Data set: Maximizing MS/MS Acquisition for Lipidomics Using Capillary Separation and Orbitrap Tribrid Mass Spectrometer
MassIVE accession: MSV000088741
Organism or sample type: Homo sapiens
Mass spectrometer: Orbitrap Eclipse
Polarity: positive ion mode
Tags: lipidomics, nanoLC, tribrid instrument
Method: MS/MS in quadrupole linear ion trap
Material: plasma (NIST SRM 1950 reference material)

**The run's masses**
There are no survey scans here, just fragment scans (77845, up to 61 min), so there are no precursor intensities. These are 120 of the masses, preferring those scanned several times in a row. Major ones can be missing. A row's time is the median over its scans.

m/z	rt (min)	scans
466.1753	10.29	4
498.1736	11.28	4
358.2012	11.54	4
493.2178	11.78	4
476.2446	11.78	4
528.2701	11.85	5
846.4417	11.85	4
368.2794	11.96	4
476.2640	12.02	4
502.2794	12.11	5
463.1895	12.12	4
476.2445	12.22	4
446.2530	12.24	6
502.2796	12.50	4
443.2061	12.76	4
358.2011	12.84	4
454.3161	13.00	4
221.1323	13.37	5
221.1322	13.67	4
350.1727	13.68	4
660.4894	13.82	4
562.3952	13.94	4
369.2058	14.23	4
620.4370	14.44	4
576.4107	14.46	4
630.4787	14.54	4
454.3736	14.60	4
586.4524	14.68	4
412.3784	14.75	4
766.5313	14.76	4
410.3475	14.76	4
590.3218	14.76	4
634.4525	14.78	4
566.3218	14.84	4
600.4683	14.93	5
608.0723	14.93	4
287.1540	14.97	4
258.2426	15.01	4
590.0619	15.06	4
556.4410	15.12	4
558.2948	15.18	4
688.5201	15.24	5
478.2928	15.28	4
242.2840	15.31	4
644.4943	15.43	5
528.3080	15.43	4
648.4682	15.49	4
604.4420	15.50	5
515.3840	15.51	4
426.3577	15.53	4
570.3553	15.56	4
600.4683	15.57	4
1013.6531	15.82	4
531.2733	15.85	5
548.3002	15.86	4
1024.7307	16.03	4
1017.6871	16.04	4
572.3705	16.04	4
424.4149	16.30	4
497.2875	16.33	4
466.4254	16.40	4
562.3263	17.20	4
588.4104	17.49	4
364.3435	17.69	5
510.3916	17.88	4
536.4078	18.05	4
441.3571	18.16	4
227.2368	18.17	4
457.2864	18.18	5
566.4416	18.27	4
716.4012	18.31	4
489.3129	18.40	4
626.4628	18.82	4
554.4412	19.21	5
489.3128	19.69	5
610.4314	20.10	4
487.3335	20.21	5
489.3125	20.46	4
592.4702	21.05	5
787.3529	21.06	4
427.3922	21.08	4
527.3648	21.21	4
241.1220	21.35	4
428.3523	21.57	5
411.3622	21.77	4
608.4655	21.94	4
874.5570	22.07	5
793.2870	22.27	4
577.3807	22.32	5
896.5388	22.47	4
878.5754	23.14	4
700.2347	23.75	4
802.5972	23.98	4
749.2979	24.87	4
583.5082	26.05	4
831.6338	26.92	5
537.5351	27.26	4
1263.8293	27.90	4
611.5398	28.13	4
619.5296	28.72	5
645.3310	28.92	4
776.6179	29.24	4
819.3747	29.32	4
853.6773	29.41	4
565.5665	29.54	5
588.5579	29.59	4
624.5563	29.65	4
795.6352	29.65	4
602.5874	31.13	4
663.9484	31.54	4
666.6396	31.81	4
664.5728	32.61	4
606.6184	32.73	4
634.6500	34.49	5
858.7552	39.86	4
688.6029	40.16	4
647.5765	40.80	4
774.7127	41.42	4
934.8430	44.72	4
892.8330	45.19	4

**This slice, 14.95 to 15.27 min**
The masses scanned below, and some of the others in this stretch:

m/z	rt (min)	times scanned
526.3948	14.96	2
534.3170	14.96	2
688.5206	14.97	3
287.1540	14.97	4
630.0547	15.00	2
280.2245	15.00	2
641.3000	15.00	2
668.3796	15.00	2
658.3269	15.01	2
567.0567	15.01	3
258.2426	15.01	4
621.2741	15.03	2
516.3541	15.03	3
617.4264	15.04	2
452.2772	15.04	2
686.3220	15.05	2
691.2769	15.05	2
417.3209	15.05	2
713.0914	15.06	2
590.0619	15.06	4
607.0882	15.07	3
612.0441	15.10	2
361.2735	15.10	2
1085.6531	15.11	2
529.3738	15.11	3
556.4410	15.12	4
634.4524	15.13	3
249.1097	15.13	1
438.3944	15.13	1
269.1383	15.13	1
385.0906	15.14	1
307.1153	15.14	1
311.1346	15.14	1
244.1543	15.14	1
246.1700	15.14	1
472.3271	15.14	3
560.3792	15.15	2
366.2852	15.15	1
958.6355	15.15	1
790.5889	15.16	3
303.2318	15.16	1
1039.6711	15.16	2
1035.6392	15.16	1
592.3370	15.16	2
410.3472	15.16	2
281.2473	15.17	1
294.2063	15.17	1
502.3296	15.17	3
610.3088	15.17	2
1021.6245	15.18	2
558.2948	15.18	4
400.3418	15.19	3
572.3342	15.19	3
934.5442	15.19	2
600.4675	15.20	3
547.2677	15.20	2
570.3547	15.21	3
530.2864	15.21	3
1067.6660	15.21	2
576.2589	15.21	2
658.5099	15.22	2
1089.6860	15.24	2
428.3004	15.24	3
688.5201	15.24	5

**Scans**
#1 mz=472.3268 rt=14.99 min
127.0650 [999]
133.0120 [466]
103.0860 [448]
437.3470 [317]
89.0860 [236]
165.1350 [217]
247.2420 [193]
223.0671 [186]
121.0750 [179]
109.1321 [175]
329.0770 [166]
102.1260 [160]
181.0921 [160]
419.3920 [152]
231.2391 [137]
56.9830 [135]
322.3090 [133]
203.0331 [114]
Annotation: Composition C25H46NO7+; not identified further. This scan alone may not settle the call. Much of the strong signal is not assigned to this ion.

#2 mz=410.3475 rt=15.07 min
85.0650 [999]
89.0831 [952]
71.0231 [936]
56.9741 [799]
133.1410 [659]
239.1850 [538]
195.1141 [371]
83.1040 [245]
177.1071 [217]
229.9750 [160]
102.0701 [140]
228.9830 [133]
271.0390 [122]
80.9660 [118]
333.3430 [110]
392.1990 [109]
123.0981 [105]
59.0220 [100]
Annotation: Composition C21H48NO6+; not identified further. This scan alone may not settle the call. Much of the strong signal is not assigned to this ion.

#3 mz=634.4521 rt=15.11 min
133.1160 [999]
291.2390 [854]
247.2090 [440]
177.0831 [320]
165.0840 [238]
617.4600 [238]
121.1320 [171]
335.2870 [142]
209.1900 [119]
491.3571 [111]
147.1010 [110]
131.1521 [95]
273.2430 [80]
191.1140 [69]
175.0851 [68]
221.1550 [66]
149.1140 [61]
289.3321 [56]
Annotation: Composition C33H64NO10+; not identified further. This scan alone may not settle the call. Much of the strong signal is not assigned to this ion.

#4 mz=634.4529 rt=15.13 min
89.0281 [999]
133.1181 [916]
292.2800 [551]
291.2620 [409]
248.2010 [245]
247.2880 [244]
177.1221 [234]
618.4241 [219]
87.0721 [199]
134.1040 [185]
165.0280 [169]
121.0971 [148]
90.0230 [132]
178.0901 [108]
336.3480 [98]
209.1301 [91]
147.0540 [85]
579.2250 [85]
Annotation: Composition C33H64NO10+; not identified further. This scan alone may not settle the call. Much of the strong signal is not assigned to this ion.

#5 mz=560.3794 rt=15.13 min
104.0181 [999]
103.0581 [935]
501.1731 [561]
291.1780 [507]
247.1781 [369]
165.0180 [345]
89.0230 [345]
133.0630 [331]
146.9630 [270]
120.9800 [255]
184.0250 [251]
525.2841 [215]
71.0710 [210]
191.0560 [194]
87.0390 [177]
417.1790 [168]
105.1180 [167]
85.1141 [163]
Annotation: No formula scored well. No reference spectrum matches.

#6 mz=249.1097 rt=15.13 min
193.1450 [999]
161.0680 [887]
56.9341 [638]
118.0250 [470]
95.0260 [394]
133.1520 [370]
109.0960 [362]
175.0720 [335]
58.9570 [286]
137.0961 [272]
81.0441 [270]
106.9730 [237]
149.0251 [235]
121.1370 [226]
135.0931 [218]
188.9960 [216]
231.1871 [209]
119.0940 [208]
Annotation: Composition C12H18NaO4+; not identified further. Another ion of the same compound would help confirm this. Much of the strong signal is not assigned to this ion.

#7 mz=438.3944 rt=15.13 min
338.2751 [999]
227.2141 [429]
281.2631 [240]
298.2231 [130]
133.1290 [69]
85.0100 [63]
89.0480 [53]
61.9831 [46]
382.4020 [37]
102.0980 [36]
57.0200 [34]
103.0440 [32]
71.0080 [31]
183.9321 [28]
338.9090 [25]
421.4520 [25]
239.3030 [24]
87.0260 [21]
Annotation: Ion formula probably C27H52NO3+. This scan alone may not settle the call. Much of the strong signal is not assigned to this ion.

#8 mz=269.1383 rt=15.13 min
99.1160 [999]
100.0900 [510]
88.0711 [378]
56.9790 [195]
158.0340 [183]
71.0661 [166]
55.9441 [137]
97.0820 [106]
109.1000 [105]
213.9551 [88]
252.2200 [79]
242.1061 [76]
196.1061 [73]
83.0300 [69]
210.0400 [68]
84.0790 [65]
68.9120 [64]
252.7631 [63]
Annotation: Ion formula probably C14H21O5+. Much of the strong signal is not assigned to this ion.

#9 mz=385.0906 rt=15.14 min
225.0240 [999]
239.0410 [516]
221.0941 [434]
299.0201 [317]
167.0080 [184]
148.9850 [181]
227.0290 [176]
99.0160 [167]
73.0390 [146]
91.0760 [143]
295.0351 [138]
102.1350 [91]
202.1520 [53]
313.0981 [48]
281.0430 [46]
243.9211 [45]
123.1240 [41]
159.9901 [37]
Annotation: Formula candidates: C14H18N4O7P+, score 0.12. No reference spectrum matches.

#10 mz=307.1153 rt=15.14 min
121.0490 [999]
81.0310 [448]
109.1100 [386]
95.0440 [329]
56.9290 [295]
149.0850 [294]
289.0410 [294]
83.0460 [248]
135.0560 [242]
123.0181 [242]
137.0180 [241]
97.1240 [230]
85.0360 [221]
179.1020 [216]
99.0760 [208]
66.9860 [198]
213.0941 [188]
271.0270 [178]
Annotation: Ion formula probably C14H20NaO6+.

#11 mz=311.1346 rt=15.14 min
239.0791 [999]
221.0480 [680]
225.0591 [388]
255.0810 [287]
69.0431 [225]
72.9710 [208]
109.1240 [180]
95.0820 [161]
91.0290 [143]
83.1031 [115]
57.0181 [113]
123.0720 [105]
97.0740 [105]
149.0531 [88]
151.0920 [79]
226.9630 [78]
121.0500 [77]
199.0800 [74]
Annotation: Reads as metal adduct ion. This scan alone may not settle the call.

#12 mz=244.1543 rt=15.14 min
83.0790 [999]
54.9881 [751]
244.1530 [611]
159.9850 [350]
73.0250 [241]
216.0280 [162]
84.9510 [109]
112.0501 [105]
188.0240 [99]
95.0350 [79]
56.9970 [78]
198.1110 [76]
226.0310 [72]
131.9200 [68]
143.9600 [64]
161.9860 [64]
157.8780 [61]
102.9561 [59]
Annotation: No formula scored well. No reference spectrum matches.

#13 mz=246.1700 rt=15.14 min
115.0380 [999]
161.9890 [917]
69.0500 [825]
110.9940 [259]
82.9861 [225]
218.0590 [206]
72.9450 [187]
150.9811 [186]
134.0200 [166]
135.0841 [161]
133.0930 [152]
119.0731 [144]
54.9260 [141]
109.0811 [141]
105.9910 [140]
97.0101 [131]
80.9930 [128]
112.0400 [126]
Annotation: Composition C12H24NO4+; not identified further. Much of the strong signal is not assigned to this ion.

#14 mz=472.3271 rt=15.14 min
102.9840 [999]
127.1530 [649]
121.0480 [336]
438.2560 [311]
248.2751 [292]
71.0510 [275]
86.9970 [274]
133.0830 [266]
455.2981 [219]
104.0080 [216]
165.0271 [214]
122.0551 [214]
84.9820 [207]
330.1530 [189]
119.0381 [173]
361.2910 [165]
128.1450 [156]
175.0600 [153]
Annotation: Composition C25H46NO7+; not identified further. This scan alone may not settle the call. Much of the strong signal is not assigned to this ion.

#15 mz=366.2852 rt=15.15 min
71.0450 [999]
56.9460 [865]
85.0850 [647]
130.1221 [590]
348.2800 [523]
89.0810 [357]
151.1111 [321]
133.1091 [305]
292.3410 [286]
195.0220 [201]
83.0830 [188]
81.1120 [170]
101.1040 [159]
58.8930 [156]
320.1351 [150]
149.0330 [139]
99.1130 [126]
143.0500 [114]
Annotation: No formula scored well. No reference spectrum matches.

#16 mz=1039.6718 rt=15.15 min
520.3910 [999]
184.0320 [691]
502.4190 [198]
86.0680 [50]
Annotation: Ion formula probably C52H101N2O14P2+. This scan alone may not settle the call. Much of the strong signal is not assigned to this ion.

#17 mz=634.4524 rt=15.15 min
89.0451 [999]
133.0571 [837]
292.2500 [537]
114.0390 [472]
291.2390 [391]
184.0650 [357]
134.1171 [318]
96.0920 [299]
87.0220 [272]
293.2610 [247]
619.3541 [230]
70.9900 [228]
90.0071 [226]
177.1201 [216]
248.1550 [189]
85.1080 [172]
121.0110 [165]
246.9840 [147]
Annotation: Composition C33H64NO10+; not identified further. This scan alone may not settle the call.

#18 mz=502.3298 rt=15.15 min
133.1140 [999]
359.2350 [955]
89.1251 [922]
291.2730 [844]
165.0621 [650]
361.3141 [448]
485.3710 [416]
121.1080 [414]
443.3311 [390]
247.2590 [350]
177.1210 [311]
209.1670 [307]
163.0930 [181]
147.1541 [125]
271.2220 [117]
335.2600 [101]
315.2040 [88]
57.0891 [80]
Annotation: Ion formula probably C26H49NO6P+.

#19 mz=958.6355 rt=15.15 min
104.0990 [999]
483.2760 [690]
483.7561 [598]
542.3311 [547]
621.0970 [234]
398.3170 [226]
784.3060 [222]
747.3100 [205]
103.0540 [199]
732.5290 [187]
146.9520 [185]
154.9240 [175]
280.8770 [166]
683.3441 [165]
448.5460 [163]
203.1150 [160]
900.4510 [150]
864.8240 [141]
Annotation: No formula scored well. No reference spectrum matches.

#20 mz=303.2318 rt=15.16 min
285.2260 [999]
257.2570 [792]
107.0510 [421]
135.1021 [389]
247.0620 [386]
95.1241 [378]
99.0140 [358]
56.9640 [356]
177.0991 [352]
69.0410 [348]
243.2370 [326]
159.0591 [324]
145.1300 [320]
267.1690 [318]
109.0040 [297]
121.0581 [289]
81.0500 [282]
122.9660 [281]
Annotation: Ion formula probably C20H31O2+. Much of the strong signal is not assigned to this ion.

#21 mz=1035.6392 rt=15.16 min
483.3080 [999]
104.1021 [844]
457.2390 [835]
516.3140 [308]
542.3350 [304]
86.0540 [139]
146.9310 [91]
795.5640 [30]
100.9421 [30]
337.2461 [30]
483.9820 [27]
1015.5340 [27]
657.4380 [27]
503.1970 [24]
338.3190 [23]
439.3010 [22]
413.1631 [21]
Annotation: Ion formula probably C58H92NaO14+.
Peak assignments: 457.2390 = C21H38NaO9+

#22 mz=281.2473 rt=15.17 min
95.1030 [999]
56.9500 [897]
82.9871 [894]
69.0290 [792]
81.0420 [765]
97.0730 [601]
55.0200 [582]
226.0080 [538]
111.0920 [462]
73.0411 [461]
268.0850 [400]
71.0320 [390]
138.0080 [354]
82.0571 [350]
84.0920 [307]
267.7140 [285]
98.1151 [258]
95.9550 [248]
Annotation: Ion formula probably C18H33O2+. This scan alone may not settle the call. Much of the strong signal is not assigned to this ion.

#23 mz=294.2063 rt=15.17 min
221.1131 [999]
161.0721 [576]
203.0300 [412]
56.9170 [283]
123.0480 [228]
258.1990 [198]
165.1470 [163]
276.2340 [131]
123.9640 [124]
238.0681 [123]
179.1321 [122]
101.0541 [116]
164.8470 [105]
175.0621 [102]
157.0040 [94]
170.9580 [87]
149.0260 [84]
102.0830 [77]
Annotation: Ion formula probably C17H28NO3+. Much of the strong signal is not assigned to this ion.

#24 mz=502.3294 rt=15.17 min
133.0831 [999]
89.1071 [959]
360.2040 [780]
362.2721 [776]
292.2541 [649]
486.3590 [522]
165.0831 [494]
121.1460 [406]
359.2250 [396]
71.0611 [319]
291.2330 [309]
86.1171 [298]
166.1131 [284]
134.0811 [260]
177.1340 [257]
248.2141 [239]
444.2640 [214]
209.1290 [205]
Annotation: No formula scored well. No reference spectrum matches.

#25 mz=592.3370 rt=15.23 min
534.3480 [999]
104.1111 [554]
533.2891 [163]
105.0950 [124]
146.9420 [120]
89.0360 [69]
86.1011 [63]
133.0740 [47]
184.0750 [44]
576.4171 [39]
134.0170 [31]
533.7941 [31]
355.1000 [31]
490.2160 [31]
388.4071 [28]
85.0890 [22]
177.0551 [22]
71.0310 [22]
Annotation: Ion formula probably C30H52NNaO7P+.

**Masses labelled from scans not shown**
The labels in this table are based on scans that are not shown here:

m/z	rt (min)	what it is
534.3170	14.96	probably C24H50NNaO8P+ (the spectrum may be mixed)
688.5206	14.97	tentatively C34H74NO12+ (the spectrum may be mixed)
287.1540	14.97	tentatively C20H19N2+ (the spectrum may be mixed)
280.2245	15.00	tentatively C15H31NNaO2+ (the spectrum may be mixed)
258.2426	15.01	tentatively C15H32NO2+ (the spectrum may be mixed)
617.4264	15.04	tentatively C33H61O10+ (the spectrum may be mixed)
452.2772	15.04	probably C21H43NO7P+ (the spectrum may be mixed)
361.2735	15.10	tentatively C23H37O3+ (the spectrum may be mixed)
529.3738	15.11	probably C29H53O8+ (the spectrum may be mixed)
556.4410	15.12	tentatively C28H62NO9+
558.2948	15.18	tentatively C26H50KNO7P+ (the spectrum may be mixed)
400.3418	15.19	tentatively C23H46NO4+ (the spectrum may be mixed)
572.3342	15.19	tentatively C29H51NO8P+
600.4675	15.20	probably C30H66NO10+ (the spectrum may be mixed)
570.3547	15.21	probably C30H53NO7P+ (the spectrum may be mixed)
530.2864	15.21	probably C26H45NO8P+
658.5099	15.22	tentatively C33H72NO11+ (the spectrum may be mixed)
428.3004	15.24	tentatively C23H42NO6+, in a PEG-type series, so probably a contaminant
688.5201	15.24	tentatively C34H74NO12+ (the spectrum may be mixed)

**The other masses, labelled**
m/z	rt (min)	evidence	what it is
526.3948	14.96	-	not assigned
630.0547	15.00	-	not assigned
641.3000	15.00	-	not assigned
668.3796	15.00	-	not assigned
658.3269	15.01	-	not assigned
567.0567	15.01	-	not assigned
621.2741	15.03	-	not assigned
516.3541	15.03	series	probably an ethoxylated polymer, in a series 44.026 Da apart in neutral mass
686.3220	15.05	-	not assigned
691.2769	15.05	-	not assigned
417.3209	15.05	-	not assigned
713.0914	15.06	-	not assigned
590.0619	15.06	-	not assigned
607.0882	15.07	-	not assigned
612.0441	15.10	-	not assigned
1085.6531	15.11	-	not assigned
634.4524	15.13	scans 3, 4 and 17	probably C33H64NO10+ (the spectrum may be mixed)
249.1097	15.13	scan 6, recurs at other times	probably C12H18NaO4+ (the spectrum may be mixed) (perhaps background, or a peak's tail)
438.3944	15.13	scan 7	tentatively C27H52NO3+ (the spectrum may be mixed)
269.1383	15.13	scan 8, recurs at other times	tentatively C14H21O5+ (the spectrum may be mixed) (perhaps background, or a peak's tail)
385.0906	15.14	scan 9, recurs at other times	not assigned (perhaps background, or a peak's tail)
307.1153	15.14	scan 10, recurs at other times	tentatively C14H20NaO6+ (perhaps background, or a peak's tail)
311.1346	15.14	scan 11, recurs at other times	probably a metal adduct ion (perhaps background, or a peak's tail)
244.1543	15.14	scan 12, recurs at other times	not assigned (perhaps background, or a peak's tail)
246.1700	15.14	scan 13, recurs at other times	probably C12H24NO4+ (the spectrum may be mixed) (perhaps background, or a peak's tail)
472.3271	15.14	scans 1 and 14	probably C25H46NO7+ (the spectrum may be mixed), in a PEG-type series, so probably a contaminant
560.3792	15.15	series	probably an ethoxylated polymer, in a series 44.026 Da apart in neutral mass
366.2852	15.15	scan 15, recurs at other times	not assigned (perhaps background, or a peak's tail)
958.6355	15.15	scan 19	not assigned
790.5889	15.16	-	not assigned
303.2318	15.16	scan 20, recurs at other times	tentatively C20H31O2+ (the spectrum may be mixed) (perhaps background, or a peak's tail)
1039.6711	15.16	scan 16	tentatively C52H101N2O14P2+ (the spectrum may be mixed)
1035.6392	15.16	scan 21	tentatively C58H92NaO14+
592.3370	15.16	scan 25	tentatively C30H52NNaO7P+
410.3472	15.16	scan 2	probably C21H48NO6+ (the spectrum may be mixed)
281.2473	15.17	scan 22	tentatively C18H33O2+ (the spectrum may be mixed)
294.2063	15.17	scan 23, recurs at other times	tentatively C17H28NO3+ (the spectrum may be mixed) (perhaps background, or a peak's tail)
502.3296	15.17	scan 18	tentatively C26H49NO6P+
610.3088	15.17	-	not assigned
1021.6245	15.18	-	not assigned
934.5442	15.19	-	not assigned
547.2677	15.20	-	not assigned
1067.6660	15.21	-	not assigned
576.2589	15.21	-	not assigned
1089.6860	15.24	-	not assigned